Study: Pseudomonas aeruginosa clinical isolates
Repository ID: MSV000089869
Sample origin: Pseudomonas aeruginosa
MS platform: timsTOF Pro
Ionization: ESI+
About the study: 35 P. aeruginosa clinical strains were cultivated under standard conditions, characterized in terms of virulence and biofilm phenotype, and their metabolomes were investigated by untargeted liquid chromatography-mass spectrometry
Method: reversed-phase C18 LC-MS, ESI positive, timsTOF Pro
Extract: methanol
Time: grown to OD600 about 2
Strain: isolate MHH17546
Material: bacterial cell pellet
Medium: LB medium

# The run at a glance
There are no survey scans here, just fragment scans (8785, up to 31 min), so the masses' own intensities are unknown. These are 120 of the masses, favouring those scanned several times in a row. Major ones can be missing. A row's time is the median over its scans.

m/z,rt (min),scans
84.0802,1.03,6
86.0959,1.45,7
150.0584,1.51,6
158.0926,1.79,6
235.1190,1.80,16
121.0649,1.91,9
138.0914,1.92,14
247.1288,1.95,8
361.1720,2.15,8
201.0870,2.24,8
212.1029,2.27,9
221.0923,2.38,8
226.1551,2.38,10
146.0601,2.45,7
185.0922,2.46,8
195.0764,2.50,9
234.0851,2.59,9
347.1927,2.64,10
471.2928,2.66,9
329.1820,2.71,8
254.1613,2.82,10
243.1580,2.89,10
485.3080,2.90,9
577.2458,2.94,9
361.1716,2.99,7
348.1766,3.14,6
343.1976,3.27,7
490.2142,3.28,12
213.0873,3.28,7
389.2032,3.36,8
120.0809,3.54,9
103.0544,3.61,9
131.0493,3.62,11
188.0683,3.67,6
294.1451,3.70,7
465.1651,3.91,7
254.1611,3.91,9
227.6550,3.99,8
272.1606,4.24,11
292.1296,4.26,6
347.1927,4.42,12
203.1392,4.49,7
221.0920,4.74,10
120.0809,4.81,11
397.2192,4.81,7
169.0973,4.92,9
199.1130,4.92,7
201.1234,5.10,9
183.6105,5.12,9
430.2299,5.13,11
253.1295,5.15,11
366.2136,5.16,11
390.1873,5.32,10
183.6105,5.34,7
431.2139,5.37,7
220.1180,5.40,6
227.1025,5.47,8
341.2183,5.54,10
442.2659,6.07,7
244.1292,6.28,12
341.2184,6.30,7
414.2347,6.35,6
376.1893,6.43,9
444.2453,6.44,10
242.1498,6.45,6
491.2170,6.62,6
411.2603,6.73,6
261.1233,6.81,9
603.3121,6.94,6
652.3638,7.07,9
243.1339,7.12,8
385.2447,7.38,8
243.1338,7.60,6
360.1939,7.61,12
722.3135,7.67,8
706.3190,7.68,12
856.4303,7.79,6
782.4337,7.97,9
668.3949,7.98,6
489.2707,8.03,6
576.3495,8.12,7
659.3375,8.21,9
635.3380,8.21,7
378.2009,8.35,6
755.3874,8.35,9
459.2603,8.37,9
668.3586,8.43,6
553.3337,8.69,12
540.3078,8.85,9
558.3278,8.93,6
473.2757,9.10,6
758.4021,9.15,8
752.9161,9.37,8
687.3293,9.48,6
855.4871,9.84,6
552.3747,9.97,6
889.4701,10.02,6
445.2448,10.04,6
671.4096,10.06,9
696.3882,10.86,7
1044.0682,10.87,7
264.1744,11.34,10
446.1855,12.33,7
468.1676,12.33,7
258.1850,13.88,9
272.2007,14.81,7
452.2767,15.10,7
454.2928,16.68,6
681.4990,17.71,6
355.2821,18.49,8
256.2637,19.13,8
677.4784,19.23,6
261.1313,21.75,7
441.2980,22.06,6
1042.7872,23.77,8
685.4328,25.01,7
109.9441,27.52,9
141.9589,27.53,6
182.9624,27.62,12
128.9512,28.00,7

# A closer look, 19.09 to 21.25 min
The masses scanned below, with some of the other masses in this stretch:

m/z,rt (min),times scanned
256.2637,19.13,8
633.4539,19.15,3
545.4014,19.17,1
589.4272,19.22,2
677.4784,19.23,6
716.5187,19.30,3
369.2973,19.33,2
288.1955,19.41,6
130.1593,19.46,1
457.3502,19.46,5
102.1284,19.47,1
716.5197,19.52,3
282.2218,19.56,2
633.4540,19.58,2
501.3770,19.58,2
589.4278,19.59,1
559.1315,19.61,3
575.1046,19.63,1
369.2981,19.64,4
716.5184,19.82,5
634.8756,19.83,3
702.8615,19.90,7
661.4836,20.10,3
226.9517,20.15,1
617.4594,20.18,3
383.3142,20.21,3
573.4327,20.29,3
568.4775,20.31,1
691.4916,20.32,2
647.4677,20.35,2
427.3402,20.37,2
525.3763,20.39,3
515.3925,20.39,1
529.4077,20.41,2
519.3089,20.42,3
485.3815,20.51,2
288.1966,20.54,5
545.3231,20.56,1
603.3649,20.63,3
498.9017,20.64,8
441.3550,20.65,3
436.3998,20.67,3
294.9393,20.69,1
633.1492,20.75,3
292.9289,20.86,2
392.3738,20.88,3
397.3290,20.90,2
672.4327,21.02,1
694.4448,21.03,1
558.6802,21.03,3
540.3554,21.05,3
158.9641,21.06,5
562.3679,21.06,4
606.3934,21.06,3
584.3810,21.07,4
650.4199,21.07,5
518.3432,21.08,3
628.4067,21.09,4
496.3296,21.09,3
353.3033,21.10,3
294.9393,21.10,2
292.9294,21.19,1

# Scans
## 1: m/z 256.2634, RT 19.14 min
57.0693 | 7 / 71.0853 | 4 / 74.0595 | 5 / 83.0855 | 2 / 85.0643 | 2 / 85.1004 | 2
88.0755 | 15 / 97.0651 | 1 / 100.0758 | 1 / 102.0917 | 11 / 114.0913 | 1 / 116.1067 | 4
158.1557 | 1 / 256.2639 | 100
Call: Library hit: Palmitamide; C16H33NO; [M+H]+; CCCCCCCCCCCCCCCC(N)=O. The spectrum does not place double bonds or branches. Compound class: Lipids and lipid-like molecules > Fatty Acyls.
Peak formulas, by exact mass:
m/z 57.0693 C4H9+ (C12H25NO lost)
m/z 71.0853 C5H11+ (C11H23NO lost)
m/z 74.0595 C3H8NO+ (C13H26 lost)
m/z 83.0855 C6H11+ (C10H23NO lost)
m/z 85.1004 C6H13+ (C10H21NO lost)
m/z 88.0755 C4H10NO+ (C12H24 lost)
m/z 100.0758 C5H10NO+ (C11H24 lost)
m/z 102.0917 C5H12NO+ (C11H22 lost)
m/z 116.1067 C6H14NO+ (C10H20 lost)
m/z 256.2639 precursor

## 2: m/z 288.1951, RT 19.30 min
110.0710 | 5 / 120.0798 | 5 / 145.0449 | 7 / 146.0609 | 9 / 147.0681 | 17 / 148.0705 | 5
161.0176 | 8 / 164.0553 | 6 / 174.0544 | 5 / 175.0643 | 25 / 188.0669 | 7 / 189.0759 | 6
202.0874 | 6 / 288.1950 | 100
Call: Tentative composition C18H26NO2+.

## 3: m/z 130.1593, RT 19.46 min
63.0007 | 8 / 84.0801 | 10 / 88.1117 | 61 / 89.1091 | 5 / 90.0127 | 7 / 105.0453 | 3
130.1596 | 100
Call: Ion formula C8H20N+; adduct and structure open.
Peak formulas, by exact mass:
m/z 88.1117 C5H14N+ (C3H6 lost)
m/z 130.1596 precursor

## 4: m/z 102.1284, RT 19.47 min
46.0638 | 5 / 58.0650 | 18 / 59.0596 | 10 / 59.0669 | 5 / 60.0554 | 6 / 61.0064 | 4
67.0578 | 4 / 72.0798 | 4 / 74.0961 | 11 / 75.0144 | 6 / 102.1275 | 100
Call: Mass differences fit C2H4 to 74.0961. By mass alone: 74.0961 C4H12N+, 58.0650 C3H8N+.

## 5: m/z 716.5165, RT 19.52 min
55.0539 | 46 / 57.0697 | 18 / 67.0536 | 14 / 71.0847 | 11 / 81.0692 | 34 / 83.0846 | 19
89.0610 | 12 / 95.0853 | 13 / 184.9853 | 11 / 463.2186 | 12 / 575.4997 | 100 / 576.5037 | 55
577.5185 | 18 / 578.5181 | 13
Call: Mass differences fit C2H8NO4P to 575.4997. By mass alone: 95.0853 C7H11+, 67.0536 C5H7+, 57.0697 C4H9+, 55.0539 C4H7+.

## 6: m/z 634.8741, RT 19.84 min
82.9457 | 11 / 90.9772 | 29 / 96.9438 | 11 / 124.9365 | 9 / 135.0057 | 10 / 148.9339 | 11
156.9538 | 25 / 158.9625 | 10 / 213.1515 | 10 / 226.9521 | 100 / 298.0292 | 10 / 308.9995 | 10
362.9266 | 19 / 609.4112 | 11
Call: Likely salt cluster ion. This scan alone may not settle the call.

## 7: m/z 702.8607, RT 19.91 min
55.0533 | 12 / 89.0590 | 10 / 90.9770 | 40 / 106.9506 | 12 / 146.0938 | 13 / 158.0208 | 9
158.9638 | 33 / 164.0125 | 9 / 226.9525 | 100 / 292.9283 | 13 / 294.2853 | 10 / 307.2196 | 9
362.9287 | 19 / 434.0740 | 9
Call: Likely salt cluster ion. This scan alone may not settle the call.

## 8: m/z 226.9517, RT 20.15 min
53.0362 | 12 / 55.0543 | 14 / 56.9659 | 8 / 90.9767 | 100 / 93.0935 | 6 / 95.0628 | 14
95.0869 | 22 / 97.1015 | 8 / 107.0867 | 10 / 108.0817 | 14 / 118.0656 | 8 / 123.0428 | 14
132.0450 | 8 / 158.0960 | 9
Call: No confident match or formula.

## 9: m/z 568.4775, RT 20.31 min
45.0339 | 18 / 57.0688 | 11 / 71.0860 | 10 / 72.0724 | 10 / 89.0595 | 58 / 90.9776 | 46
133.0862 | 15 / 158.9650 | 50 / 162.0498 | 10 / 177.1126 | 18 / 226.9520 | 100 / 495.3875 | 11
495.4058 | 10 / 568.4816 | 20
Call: Likely formula C30H62O8 ([M+NH4]+, ion C30H66NO8+). Much of the strong signal is not assigned to this ion.

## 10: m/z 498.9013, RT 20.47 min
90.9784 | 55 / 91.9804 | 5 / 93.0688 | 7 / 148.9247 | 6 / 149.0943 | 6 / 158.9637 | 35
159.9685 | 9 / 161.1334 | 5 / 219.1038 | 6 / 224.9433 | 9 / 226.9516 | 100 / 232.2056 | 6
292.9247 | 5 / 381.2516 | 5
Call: Likely salt cluster ion.

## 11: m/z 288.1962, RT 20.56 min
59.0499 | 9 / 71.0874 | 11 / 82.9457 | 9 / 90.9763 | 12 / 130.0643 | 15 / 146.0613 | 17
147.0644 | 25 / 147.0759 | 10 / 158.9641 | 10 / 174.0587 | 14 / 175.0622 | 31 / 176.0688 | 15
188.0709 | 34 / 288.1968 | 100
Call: Ion formula C18H26NO2+; adduct and structure open. This scan alone may not settle the call.

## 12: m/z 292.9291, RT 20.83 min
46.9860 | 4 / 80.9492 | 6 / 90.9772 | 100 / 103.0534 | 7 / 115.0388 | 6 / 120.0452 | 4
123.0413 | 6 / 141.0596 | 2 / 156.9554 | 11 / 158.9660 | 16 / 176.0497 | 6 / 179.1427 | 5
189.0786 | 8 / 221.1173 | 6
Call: Likely inorganic or metal-containing ion.

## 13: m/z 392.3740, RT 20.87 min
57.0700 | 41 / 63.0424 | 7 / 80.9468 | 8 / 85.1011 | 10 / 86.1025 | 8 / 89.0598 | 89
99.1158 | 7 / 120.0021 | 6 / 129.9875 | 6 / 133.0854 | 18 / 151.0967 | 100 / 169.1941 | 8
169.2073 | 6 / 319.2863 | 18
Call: Likely formula C22H46O4 ([M+NH4]+, ion C22H50NO4+). Class: Organooxygen compounds.
Peak formulas, by exact mass:
m/z 57.0700 C4H9+
m/z 85.1011 C6H13+
m/z 151.0967 C6H15O4+

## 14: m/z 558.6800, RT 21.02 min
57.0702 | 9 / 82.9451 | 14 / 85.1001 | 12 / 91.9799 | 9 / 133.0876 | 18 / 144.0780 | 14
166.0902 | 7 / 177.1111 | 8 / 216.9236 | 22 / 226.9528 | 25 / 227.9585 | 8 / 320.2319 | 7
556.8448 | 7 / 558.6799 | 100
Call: By mass alone: 57.0702 C4H9+.

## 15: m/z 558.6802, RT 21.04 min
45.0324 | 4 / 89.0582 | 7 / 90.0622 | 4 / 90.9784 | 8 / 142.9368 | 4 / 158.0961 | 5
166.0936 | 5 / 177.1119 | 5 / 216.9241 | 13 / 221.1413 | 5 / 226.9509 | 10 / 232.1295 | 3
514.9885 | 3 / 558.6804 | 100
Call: By mass alone: 158.0961 C11H12N+.

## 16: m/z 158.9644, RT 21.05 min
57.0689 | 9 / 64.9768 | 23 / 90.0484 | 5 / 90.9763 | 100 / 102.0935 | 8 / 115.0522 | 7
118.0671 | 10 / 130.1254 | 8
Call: Likely salt cluster ion.

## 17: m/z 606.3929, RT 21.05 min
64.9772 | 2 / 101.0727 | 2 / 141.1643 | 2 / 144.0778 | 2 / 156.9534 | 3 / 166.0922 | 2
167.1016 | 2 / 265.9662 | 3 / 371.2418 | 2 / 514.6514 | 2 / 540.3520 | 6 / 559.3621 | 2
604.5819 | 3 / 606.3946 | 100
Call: By mass alone: 141.1643 C10H21+.

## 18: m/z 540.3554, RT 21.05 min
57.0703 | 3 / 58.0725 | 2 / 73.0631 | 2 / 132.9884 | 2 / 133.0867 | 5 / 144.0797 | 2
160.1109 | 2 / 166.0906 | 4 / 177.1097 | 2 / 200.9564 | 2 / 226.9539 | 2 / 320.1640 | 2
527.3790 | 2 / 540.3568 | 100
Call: By mass alone: 57.0703 C4H9+.

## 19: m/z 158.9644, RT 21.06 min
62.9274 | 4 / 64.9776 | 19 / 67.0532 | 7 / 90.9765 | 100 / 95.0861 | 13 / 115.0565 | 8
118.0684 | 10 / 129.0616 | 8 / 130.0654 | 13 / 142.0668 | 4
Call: Likely salt cluster ion.

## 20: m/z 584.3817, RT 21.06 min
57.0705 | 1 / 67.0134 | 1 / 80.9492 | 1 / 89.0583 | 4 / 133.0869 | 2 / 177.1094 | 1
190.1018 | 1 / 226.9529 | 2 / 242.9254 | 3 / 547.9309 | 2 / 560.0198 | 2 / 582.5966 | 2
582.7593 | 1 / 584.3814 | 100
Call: By mass alone: 57.0705 C4H9+.

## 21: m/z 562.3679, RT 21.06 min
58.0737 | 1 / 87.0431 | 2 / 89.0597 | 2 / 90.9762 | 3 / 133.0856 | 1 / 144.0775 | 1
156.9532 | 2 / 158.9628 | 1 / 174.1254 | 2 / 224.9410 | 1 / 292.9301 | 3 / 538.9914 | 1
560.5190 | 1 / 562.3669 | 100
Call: By mass alone: 133.0856 C6H13O3+, 89.0597 C4H9O2+. Commonly read as 133.0856 (polyethylene glycol unit), 89.0597 (polyethylene glycol unit), though other structures fit.

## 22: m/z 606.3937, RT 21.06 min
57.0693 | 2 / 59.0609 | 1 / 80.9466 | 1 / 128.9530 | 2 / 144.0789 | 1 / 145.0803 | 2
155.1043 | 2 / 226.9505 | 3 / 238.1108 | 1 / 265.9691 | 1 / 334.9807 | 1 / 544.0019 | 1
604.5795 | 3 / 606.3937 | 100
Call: By mass alone: 59.0609 C2H7N2+, 57.0693 C4H9+.

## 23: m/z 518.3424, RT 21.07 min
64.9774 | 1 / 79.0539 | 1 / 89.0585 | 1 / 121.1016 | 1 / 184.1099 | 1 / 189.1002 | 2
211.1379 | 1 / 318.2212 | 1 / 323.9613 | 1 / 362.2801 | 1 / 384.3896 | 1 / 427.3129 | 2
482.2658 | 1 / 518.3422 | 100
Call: By mass alone: 121.1016 C9H13+, 79.0539 C6H7+.

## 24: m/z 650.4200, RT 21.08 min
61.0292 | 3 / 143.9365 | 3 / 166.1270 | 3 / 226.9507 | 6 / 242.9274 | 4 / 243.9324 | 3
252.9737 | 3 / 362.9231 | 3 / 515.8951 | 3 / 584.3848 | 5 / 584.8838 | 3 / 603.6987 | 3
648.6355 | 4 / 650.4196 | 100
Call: Unknown.

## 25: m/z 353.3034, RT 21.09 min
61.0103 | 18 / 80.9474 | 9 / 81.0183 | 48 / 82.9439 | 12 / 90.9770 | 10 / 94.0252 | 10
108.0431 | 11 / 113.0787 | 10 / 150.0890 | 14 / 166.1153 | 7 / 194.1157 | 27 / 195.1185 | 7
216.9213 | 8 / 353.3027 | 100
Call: Unassigned.

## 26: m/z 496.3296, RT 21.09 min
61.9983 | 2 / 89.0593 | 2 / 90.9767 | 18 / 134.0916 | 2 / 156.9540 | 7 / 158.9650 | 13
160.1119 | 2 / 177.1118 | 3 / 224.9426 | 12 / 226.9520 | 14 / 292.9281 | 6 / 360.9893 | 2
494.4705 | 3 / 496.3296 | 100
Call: By mass alone: 160.1119 C11H14N+, 89.0593 C4H9O2+.

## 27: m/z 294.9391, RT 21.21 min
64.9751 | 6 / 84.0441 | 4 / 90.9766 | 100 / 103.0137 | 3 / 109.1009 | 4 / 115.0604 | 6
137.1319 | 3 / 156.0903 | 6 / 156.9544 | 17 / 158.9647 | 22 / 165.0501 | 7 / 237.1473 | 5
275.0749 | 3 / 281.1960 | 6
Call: Likely salt cluster ion.

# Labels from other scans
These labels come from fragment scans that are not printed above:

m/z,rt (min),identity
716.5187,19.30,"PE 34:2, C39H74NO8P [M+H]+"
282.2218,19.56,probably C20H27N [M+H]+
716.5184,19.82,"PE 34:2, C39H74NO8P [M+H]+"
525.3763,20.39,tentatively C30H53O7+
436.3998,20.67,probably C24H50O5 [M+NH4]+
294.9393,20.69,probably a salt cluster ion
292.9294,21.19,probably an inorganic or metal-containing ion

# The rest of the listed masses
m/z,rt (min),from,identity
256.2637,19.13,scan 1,"putatively Palmitamide or an isomer, C16H33NO [M+H]+, usually a lab contaminant"
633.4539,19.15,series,"likely a PEG-type polymer or detergent, one of a series with steps of C2H4O"
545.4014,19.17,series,"likely a PEG-type polymer or detergent, one of a series with steps of C2H4O"
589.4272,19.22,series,"likely a PEG-type polymer or detergent, one of a series with steps of C2H4O"
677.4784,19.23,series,"likely a PEG-type polymer or detergent, one of a series with steps of C2H4O"
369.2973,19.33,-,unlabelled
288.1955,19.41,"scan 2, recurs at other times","tentatively C18H26NO2+ (perhaps background, or a peak's tail)"
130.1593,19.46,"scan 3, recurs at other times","C8H20N+ (perhaps background, or a peak's tail)"
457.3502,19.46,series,"likely a PEG-type polymer or detergent, one of a series with steps of C2H4O"
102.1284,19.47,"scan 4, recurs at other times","unlabelled (perhaps background, or a peak's tail)"
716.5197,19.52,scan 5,unlabelled
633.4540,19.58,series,"likely a PEG-type polymer or detergent, one of a series with steps of C2H4O"
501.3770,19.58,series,"likely a PEG-type polymer or detergent, one of a series with steps of C2H4O"
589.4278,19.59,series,"likely a PEG-type polymer or detergent, one of a series with steps of C2H4O"
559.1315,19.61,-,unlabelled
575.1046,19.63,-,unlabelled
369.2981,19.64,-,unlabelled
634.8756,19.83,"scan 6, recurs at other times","probably a salt cluster ion (perhaps background, or a peak's tail)"
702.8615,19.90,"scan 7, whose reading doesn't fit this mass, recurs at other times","unlabelled (perhaps background, or a peak's tail)"
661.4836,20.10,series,"likely a PEG-type polymer or detergent, one of a series with steps of C2H4O"
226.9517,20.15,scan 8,unlabelled
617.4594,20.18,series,"likely a PEG-type polymer or detergent, one of a series with steps of C2H4O"
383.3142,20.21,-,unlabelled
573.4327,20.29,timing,probably [M+Na]+ of the molecule that gives 568.4775 (C30H62O8)
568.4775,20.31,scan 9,probably C30H62O8 [M+NH4]+ (the spectrum may be mixed)
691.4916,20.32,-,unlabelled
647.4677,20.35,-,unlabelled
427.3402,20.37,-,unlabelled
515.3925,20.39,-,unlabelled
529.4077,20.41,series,"likely a PEG-type polymer or detergent, one of a series with steps of C2H4O"
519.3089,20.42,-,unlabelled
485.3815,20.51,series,"likely a PEG-type polymer or detergent, one of a series with steps of C2H4O"
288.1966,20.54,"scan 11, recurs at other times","probably C18H26NO2+ (perhaps background, or a peak's tail)"
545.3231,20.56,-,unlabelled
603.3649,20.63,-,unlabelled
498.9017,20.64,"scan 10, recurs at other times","probably a salt cluster ion (perhaps background, or a peak's tail)"
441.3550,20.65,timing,probably [M+Na]+ of the molecule that gives 436.3998 (C24H50O5)
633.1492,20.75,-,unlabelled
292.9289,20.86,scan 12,probably an inorganic or metal-containing ion
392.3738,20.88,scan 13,probably C22H46O4 [M+NH4]+
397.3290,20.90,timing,probably [M+Na]+ of the molecule that gives 392.3738 (C22H46O4)
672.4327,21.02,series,"likely a PEG-type polymer or detergent, one of a series with steps of C2H4O"
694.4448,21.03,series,"likely a PEG-type polymer or detergent, one of a series with steps of C2H4O"
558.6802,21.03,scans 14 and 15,unlabelled
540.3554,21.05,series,"likely a PEG-type polymer or detergent, one of a series with steps of C2H4O"
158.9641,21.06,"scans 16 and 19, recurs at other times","probably a salt cluster ion (perhaps background, or a peak's tail)"
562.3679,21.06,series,"likely a PEG-type polymer or detergent, one of a series with steps of C2H4O"
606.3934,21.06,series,"likely a PEG-type polymer or detergent, one of a series with steps of C2H4O"
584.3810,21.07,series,"likely a PEG-type polymer or detergent, one of a series with steps of C2H4O"
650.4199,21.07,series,"likely a PEG-type polymer or detergent, one of a series with steps of C2H4O"
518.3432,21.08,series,"likely a PEG-type polymer or detergent, one of a series with steps of C2H4O"
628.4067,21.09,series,"likely a PEG-type polymer or detergent, one of a series with steps of C2H4O"
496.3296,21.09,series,"likely a PEG-type polymer or detergent, one of a series with steps of C2H4O"
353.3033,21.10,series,"likely a PEG-type polymer or detergent, one of a series with steps of C2H4O"
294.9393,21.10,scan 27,probably a salt cluster ion

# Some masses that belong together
- At 20.31 min, 2 masses probably come from one molecule, C30H62O8: 568.4775 [M+NH4]+ and 573.4327 [M+Na]+.
- At 20.67 min, 2 masses probably come from one molecule, C24H50O5: 436.3998 [M+NH4]+ and 441.3550 [M+Na]+.
- At 20.88 min, 2 masses probably come from one molecule, C22H46O4: 392.3738 [M+NH4]+ and 397.3290 [M+Na]+.